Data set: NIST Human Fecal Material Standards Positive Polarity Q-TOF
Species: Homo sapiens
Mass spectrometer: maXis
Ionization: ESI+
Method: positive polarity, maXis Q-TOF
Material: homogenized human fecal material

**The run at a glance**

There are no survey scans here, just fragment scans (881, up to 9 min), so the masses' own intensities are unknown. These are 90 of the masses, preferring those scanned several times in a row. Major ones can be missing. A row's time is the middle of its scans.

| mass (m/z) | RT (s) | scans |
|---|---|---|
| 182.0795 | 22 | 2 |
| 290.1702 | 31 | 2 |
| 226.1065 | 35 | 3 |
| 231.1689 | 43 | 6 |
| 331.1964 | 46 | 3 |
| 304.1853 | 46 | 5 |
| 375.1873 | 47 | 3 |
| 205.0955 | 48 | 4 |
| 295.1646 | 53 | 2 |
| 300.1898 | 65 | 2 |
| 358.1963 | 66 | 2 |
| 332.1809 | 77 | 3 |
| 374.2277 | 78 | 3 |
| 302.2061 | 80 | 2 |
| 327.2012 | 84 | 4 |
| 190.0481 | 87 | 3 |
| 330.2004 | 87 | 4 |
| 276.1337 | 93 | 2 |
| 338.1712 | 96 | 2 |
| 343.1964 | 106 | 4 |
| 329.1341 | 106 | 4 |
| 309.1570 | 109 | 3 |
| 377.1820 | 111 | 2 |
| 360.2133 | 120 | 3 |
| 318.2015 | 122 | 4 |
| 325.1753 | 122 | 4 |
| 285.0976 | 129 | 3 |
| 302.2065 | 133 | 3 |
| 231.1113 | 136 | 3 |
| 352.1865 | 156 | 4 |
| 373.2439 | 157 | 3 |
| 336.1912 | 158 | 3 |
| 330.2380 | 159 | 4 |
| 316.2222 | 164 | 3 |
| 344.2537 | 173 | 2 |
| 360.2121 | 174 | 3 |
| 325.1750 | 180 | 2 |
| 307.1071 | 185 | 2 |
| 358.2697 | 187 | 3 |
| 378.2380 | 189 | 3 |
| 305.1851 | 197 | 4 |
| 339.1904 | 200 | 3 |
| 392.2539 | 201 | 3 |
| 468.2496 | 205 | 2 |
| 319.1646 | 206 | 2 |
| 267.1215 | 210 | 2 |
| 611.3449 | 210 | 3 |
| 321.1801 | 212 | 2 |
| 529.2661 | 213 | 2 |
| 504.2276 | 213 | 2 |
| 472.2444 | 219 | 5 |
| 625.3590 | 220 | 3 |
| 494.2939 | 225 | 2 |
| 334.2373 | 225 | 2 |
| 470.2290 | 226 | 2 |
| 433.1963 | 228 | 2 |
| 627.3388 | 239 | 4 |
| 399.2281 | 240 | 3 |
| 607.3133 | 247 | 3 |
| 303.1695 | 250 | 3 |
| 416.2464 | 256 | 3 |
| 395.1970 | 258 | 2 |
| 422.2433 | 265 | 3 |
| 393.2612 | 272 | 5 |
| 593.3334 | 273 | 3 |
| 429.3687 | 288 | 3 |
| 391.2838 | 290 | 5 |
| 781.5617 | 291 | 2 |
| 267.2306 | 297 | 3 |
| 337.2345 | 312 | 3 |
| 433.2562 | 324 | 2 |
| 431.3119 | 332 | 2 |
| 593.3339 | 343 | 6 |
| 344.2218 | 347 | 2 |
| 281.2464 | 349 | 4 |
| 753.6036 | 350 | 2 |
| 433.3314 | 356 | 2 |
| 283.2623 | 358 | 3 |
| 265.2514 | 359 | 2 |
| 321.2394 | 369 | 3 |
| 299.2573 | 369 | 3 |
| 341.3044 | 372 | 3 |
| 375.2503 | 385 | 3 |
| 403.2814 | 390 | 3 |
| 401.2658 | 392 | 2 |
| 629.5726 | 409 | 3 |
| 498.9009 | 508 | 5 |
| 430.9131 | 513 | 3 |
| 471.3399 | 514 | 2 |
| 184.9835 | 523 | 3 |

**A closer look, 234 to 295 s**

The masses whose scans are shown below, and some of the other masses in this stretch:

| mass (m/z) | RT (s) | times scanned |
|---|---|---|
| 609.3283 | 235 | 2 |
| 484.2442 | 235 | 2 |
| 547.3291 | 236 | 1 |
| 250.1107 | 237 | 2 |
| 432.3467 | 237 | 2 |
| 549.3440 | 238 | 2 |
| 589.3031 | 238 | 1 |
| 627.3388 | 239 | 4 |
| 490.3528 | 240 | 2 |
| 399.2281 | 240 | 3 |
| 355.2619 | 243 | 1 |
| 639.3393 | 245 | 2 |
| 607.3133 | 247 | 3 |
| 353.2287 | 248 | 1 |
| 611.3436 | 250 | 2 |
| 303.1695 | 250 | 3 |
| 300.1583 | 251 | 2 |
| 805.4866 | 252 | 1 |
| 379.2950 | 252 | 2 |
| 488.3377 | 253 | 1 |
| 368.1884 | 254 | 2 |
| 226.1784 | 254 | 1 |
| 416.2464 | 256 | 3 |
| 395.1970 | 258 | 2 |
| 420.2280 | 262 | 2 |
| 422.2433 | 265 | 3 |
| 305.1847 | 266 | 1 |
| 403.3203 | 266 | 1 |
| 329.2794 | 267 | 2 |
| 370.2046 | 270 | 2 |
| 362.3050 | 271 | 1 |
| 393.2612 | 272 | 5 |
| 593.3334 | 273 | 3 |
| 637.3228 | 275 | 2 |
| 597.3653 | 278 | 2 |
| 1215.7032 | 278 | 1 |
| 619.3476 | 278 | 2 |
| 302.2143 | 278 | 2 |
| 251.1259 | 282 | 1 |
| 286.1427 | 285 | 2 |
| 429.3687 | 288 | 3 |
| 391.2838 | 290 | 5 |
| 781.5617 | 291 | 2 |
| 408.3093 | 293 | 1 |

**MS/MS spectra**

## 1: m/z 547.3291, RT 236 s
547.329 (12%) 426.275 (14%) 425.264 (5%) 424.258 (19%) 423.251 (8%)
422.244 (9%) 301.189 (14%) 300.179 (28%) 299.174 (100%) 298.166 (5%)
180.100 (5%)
C32H43N4O4+; most likely C32H42N4O4 as [M+H]+. No structure assigned. This scan alone may not settle the call. Estimated probability 0.71.
Assigned peaks:
  180.100 = C10H14NO2+
  299.174 = C23H23+
  422.244 = C30H32NO+
  424.258 = C30H34NO+
  426.275 = C30H36NO+

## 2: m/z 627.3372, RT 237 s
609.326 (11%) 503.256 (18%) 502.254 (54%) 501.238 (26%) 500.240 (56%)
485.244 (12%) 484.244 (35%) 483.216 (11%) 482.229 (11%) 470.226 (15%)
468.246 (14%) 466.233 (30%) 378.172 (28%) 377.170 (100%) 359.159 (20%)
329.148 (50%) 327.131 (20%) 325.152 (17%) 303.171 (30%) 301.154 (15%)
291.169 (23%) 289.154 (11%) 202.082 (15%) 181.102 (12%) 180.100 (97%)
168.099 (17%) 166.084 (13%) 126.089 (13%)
Ion formula probably C33H47N4O8+. This scan alone may not settle the call. Estimated probability 0.73.
Assigned peaks:
  166.084 = C9H12NO2+
  180.100 = C10H14NO2+
  303.171 = C22H23O+
  325.152 = C19H21N2O3+
  327.131 = C18H19N2O4+
  359.159 = C24H23O3+
  377.170 = C24H25O4+
  466.233 = C31H32NO3+
  482.229 = C31H32NO4+
  483.216 = C25H31N4O6+
  484.244 = C31H34NO4+
  485.244 = C26H35N3O6+•
  500.240 = C31H34NO5+
  501.238 = C26H35N3O7+•
  502.254 = C31H36NO5+
  609.326 = C33H45N4O7+

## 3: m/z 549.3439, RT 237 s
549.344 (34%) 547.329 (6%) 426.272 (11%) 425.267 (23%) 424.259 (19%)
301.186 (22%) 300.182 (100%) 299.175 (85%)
Ion formula probably C32H45N4O4+. This scan alone may not settle the call. Estimated probability 0.68.
Assigned peaks:
  299.175 = C23H23+
  424.259 = C30H34NO+

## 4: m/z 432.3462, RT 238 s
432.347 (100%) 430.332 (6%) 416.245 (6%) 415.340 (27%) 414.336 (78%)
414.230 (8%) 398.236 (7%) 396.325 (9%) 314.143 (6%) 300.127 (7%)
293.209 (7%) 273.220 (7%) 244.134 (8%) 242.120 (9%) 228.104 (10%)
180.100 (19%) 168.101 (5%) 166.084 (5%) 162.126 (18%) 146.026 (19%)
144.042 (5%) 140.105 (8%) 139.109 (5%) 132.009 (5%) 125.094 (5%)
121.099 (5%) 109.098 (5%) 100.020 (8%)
Formula candidates: C24H50NO3S+, score 0.18. Fragments with one fitting formula: 162.126 C11H16N+.

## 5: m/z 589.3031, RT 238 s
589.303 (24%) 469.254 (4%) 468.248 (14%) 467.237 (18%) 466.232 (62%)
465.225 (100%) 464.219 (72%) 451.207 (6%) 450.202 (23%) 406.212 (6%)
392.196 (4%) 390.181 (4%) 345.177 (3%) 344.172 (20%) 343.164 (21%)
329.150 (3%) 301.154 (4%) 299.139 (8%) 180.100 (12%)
C33H41N4O6+; most likely C33H40N4O6 as [M+H]+. No structure assigned. Estimated probability 0.95. Class: Tetrapyrroles and derivatives.
Candidates for C33H40N4O6 [M+H]+, with the chance of each:
  CC=C1C(=CC2=NC(=Cc3[nH]c(CC4NC(=O)C(CC)=C4C)c(C)c3CCC(=O)O)C(CCC(=O)O)=C2C)NC(=O)C1C (in silico), p=0.13
  something else, p=0.87
Assigned peaks:
  180.100 = C10H14NO2+
  299.139 = C22H19O+
  343.164 = C24H23O2+
  344.172 = C22H22N3O+
  406.212 = C29H28NO+
  450.202 = C30H28NO3+
  464.219 = C31H30NO3+
  468.248 = C31H34NO3+

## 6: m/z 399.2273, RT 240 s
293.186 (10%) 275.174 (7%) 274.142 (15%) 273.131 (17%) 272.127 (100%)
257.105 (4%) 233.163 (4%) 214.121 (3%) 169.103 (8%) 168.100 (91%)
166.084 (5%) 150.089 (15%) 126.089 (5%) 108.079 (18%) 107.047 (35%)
C23H31N2O4+; most likely C23H30N2O4 as [M+H]+. No structure assigned. This scan alone may not settle the call. Estimated probability 0.78.
Assigned peaks:
  107.047 = C7H7O+
  108.079 = C7H10N+
  126.089 = C7H12NO+
  150.089 = C9H12NO+
  166.084 = C9H12NO2+
  168.100 = C9H14NO2+
  233.163 = C14H21N2O+
  272.127 = C16H18NO3+
  274.142 = C16H20NO3+
  275.174 = C21H23+
  293.186 = C21H25O+

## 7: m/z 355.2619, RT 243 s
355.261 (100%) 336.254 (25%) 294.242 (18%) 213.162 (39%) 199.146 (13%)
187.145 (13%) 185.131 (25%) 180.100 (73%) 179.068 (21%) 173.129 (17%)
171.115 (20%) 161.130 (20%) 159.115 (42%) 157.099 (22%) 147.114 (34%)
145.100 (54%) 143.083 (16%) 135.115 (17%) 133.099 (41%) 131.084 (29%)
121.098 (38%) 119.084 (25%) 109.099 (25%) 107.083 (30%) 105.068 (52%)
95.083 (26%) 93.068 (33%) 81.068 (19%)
Fragments with one fitting formula: 171.115 C13H15+, 161.130 C12H17+, 159.115 C12H15+, 157.099 C12H13+, 145.100 C11H13+, 135.115 C10H15+, 131.084 C10H11+, 119.084 C9H11+, 105.068 C8H9+.

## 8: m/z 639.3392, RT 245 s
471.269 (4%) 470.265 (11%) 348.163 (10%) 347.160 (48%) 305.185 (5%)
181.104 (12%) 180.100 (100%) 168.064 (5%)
C34H47N4O8+; most likely C34H46N4O8 as [M+H]+. No structure assigned. Estimated probability 0.77.
Assigned peaks:
  168.064 = C8H10NO3+
  180.100 = C10H14NO2+
  347.160 = C23H23O3+
  470.265 = C31H36NO3+

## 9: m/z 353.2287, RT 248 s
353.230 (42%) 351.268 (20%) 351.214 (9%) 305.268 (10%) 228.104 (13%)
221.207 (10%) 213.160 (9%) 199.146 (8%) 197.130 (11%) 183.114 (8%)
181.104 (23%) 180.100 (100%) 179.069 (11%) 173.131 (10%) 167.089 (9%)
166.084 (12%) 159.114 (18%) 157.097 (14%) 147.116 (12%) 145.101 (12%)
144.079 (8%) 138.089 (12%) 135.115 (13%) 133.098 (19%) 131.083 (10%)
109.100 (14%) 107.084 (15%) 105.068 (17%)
Ion formula probably C20H33O5+. This scan alone may not settle the call.

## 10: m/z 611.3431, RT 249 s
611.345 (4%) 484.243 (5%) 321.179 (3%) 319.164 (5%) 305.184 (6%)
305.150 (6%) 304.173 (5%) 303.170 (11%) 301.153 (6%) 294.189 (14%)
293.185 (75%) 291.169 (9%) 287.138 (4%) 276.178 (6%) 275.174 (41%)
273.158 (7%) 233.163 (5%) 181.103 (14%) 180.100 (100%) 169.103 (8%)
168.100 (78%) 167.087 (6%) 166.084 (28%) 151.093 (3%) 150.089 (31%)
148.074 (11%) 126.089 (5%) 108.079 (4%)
C33H47N4O7+; most likely C33H46N4O7 as [M+H]+. No structure assigned. Estimated probability 0.82. Class: Tetrapyrroles and derivatives.
Assigned peaks:
  108.079 = C7H10N+
  126.089 = C7H12NO+
  148.074 = C9H10NO+
  150.089 = C9H12NO+
  166.084 = C9H12NO2+
  168.100 = C9H14NO2+
  180.100 = C10H14NO2+
  233.163 = C14H21N2O+
  273.158 = C16H21N2O2+
  303.170 = C22H23O+
  305.150 = C21H21O2+
  305.184 = C17H25N2O3+
  484.243 = C31H34NO4+

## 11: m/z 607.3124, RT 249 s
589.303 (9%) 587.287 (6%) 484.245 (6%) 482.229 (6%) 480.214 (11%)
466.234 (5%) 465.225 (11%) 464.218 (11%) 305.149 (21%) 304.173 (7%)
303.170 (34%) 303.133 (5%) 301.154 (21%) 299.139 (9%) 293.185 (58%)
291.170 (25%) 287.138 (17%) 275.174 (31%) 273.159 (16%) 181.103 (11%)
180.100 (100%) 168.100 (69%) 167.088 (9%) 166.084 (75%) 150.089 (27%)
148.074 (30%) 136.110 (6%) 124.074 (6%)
C33H43N4O7+; most likely C33H42N4O7 as [M+H]+. No structure assigned. Estimated probability 0.83. Class: Tetrapyrroles and derivatives.
Assigned peaks:
  124.074 = C7H10NO+
  136.110 = C9H14N+
  148.074 = C9H10NO+
  150.089 = C9H12NO+
  166.084 = C9H12NO2+
  168.100 = C9H14NO2+
  180.100 = C10H14NO2+
  273.159 = C21H21+
  291.170 = C21H23O+
  299.139 = C22H19O+
  303.170 = C22H23O+
  305.149 = C21H21O2+
  464.218 = C31H30NO3+
  466.234 = C31H32NO3+
  480.214 = C31H30NO4+
  482.229 = C31H32NO4+
  484.245 = C31H34NO4+

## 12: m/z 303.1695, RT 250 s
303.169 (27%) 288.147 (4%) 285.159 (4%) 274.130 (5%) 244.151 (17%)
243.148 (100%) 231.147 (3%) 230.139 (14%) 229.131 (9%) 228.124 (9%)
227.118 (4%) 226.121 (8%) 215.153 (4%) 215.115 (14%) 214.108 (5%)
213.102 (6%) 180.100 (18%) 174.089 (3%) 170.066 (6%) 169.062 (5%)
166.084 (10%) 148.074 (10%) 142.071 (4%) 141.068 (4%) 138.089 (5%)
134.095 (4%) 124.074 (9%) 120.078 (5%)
Ion formula C17H23N2O3+; adduct and structure open. Estimated probability 1.00. Class: Tetrapyrroles and derivatives.
Assigned peaks:
  124.074 = C7H10NO+
  134.095 = C9H12N+
  138.089 = C8H12NO+
  148.074 = C9H10NO+
  166.084 = C9H12NO2+
  169.062 = C12H9O+
  180.100 = C10H14NO2+
  215.115 = C13H15N2O+
  215.153 = C14H19N2+
  226.121 = C15H16NO+
  229.131 = C14H17N2O+
  230.139 = C14H18N2O+•
  243.148 = C15H19N2O+
  303.169 = precursor

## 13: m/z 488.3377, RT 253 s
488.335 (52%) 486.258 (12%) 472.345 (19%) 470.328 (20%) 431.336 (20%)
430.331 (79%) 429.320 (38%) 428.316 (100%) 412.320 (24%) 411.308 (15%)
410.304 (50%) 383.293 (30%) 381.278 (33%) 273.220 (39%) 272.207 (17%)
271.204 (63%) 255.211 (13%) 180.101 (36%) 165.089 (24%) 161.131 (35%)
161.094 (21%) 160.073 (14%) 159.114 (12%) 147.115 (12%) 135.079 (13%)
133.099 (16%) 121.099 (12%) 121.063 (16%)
C29H46NO5+; most likely C29H45NO5 as [M+H]+. No structure assigned. Estimated probability 0.90. Class: Steroids and steroid derivatives.
Candidates for C29H45NO5 [M+H]+, with the chance of each:
  CC(=O)OC1CCC2(C)C(CCC3C2CCC2(C)C3CC3OC4(OCC(C)CC4=NO)C(C)C32)C1, p=0.17
  CC(=O)OC1CCC2(C)C(CCC3C2CCC2(C)C3CC3OC4(CC(C)CO4)C(=NO)C(C)C32)C1, p=0.05
  something else, p=0.78
Assigned peaks:
  121.063 = C8H9O+
  121.099 = C9H13+
  133.099 = C10H13+
  135.079 = C9H11O+
  147.115 = C11H15+
  159.114 = C12H15+
  160.073 = C10H10NO+
  161.094 = C11H13O+
  161.131 = C12H17+
  165.089 = C10H13O2+
  180.101 = C10H14NO2+
  271.204 = C19H27O+
  273.220 = C19H29O+
  410.304 = C27H40NO2+
  488.335 = precursor

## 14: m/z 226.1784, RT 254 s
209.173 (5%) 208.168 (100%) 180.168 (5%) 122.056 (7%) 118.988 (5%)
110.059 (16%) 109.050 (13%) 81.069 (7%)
C13H24NO2+; most likely C13H23NO2 as [M+H]+. No structure assigned. Estimated probability 0.80.
Assigned peaks:
  81.069 = C6H9+
  109.050 = C6H7NO+•
  110.059 = C6H8NO+
  208.168 = C13H22NO+

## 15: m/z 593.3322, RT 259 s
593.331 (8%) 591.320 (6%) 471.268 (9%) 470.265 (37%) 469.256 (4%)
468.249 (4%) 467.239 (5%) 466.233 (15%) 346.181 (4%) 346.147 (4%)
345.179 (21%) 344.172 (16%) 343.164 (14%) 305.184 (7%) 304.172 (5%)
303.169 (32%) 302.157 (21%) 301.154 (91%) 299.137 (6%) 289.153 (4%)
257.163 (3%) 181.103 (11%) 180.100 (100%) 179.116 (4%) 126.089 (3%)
[M+H]+ of C33H44N4O6; best candidate, uncertain: Urobilinogen, CCC1=C(C)C(Cc2[nH]c(Cc3[nH]c(CC4NC(=O)C(C)=C4CC)c(C)c3CCC(=O)O)c(CCC(=O)O)c2C)NC1=O. Estimated probability 0.56. Class: Tetrapyrroles and derivatives.
Candidates for C33H44N4O6 [M+H]+, with the chance of each:
  Urobilinogen, CCC1=C(C)C(Cc2[nH]c(Cc3[nH]c(CC4NC(=O)C(C)=C4CC)c(C)c3CCC(=O)O)c(CCC(=O)O)c2C)NC1=O, p=0.56
  something else, p=0.44
Assigned peaks:
  180.100 = C10H14NO2+
  299.137 = C17H19N2O3+
  305.184 = C17H25N2O3+
  343.164 = C24H23O2+
  344.172 = C22H22N3O+
  466.233 = C31H32NO3+
  470.265 = C31H36NO3+
  593.331 = precursor

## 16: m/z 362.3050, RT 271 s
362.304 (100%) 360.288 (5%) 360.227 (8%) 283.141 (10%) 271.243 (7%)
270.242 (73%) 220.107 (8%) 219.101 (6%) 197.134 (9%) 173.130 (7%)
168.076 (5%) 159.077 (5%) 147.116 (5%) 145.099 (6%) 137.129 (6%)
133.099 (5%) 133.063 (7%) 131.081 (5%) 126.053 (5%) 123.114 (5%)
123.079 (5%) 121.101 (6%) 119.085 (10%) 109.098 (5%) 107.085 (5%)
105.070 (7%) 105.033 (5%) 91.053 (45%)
Ion formula C23H40NO2+; adduct and structure open. Estimated probability 0.93.
Assigned peaks:
  91.053 = C7H7+
  105.033 = C7H5O+
  105.070 = C8H9+
  107.085 = C8H11+
  119.085 = C9H11+
  123.079 = C8H11O+
  123.114 = C9H15+
  126.053 = C6H8NO2+
  133.063 = C9H9O+
  133.099 = C10H13+
  145.099 = C11H13+
  147.116 = C11H15+
  173.130 = C13H17+
  270.242 = C16H32NO2+
  362.304 = precursor

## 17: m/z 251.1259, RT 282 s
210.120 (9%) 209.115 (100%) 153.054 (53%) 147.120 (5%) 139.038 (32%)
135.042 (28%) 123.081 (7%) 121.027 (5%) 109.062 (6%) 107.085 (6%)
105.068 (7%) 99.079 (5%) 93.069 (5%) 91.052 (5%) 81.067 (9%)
Ion formula C14H19O4+; adduct and structure open. May be an in-source fragment. Estimated probability 1.00.
Assigned peaks:
  91.052 = C7H7+
  93.069 = C7H9+
  99.079 = C6H11O+
  105.068 = C8H9+
  107.085 = C8H11+
  121.027 = C7H5O2+
  135.042 = C8H7O2+
  139.038 = C7H7O3+
  153.054 = C8H9O3+
  209.115 = C12H17O3+

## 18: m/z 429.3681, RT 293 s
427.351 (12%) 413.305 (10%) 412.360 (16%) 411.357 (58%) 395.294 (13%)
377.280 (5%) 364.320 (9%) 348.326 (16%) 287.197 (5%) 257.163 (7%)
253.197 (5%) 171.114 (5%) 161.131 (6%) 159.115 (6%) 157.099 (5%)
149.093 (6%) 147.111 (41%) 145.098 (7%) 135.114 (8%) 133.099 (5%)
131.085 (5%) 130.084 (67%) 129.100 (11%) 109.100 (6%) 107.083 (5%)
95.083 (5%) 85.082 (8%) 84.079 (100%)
Tentatively 6-amino-2-(12-hydroxyoctadecanoylamino)hexanoic acid, CCCCCCC(O)CCCCCCCCCCC(=O)NC(CCCCN)C(=O)O or a related isomer (C24H48N2O4, [M+H]+). Estimated probability 0.52.
Candidates for C24H48N2O4 [M+H]+, with the chance of each:
  6-amino-2-(12-hydroxyoctadecanoylamino)hexanoic acid, CCCCCCC(O)CCCCCCCCCCC(=O)NC(CCCCN)C(=O)O, p=0.26
  CCCCCCC(O)CCCCCCCCCCC(=O)NCCCCC(N)C(=O)O (in silico), p=0.03
  something else, p=0.71
Assigned peaks:
  84.079 = C5H10N+
  95.083 = C7H11+
  107.083 = C8H11+
  109.100 = C8H13+
  129.100 = C6H13N2O+
  130.084 = C6H12NO2+
  133.099 = C10H13+
  135.114 = C10H15+
  147.111 = C6H15N2O2+
  157.099 = C12H13+
  159.115 = C12H15+
  161.131 = C12H17+
  171.114 = C13H15+
  364.320 = C23H42NO2+

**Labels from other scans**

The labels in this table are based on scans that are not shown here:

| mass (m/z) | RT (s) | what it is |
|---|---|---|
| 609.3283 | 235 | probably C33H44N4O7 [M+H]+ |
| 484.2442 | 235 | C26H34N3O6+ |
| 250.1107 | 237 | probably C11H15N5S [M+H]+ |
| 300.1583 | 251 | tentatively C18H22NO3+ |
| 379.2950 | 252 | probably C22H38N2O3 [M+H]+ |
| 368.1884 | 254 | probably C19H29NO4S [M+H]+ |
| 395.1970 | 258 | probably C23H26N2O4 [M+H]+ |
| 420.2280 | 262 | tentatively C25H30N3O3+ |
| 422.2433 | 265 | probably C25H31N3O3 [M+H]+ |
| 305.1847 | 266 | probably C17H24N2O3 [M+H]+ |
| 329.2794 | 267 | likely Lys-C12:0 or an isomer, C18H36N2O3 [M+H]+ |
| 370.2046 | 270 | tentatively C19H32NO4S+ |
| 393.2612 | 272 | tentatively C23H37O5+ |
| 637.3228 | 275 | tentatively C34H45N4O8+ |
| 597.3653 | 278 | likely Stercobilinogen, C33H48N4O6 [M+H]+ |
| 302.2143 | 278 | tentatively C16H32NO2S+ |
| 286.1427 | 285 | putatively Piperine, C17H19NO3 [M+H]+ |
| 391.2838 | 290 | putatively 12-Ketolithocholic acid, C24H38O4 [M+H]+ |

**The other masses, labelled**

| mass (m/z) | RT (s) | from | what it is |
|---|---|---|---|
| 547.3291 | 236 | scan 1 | probably C32H42N4O4 [M+H]+ |
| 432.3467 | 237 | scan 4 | unassigned |
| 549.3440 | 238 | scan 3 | tentatively C32H45N4O4+ |
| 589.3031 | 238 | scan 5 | probably C33H40N4O6 [M+H]+ |
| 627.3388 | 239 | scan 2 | tentatively C33H47N4O8+ |
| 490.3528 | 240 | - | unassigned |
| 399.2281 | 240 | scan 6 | probably C23H30N2O4 [M+H]+ |
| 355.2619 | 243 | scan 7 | unassigned |
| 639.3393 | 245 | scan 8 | probably C34H46N4O8 [M+H]+ |
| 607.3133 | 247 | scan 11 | probably C33H42N4O7 [M+H]+ |
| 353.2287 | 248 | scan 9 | tentatively C20H33O5+ |
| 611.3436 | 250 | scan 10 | probably C33H46N4O7 [M+H]+ |
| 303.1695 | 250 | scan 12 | C17H23N2O3+ |
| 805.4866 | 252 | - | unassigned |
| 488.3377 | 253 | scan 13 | probably C29H45NO5 [M+H]+ |
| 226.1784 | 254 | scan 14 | probably C13H23NO2 [M+H]+ |
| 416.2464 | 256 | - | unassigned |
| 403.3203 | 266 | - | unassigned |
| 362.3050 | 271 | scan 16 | C23H40NO2+ |
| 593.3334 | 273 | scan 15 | tentatively Urobilinogen, C33H44N4O6 [M+H]+ |
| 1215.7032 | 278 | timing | probably [2M+Na]+ of the molecule that gives 597.3653 (likely Stercobilinogen) |
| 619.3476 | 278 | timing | probably [M+Na]+ of the molecule that gives 597.3653 (likely Stercobilinogen) |
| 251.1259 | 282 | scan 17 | C14H19O4+ |
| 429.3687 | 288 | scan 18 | tentatively 6-amino-2-(12-hydroxyoctadecanoylamino)hexanoic acid or an isomer, C24H48N2O4 [M+H]+ |
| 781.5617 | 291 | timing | probably [2M+H]+ of the molecule that gives 391.2838 (putatively 12-Ketolithocholic acid) |
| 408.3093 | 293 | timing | probably [M+NH4]+ of the molecule that gives 391.2838 (putatively 12-Ketolithocholic acid) |

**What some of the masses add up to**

- At 278 s, 3 masses probably come from one molecule, likely Stercobilinogen (C33H48N4O6): 597.3653 [M+H]+, 619.3476 [M+Na]+ and 1215.7032 [2M+Na]+.
- At 290 s, 3 masses probably come from one molecule, putatively 12-Ketolithocholic acid (C24H38O4): 391.2838 [M+H]+, 408.3093 [M+NH4]+ and 781.5617 [2M+H]+.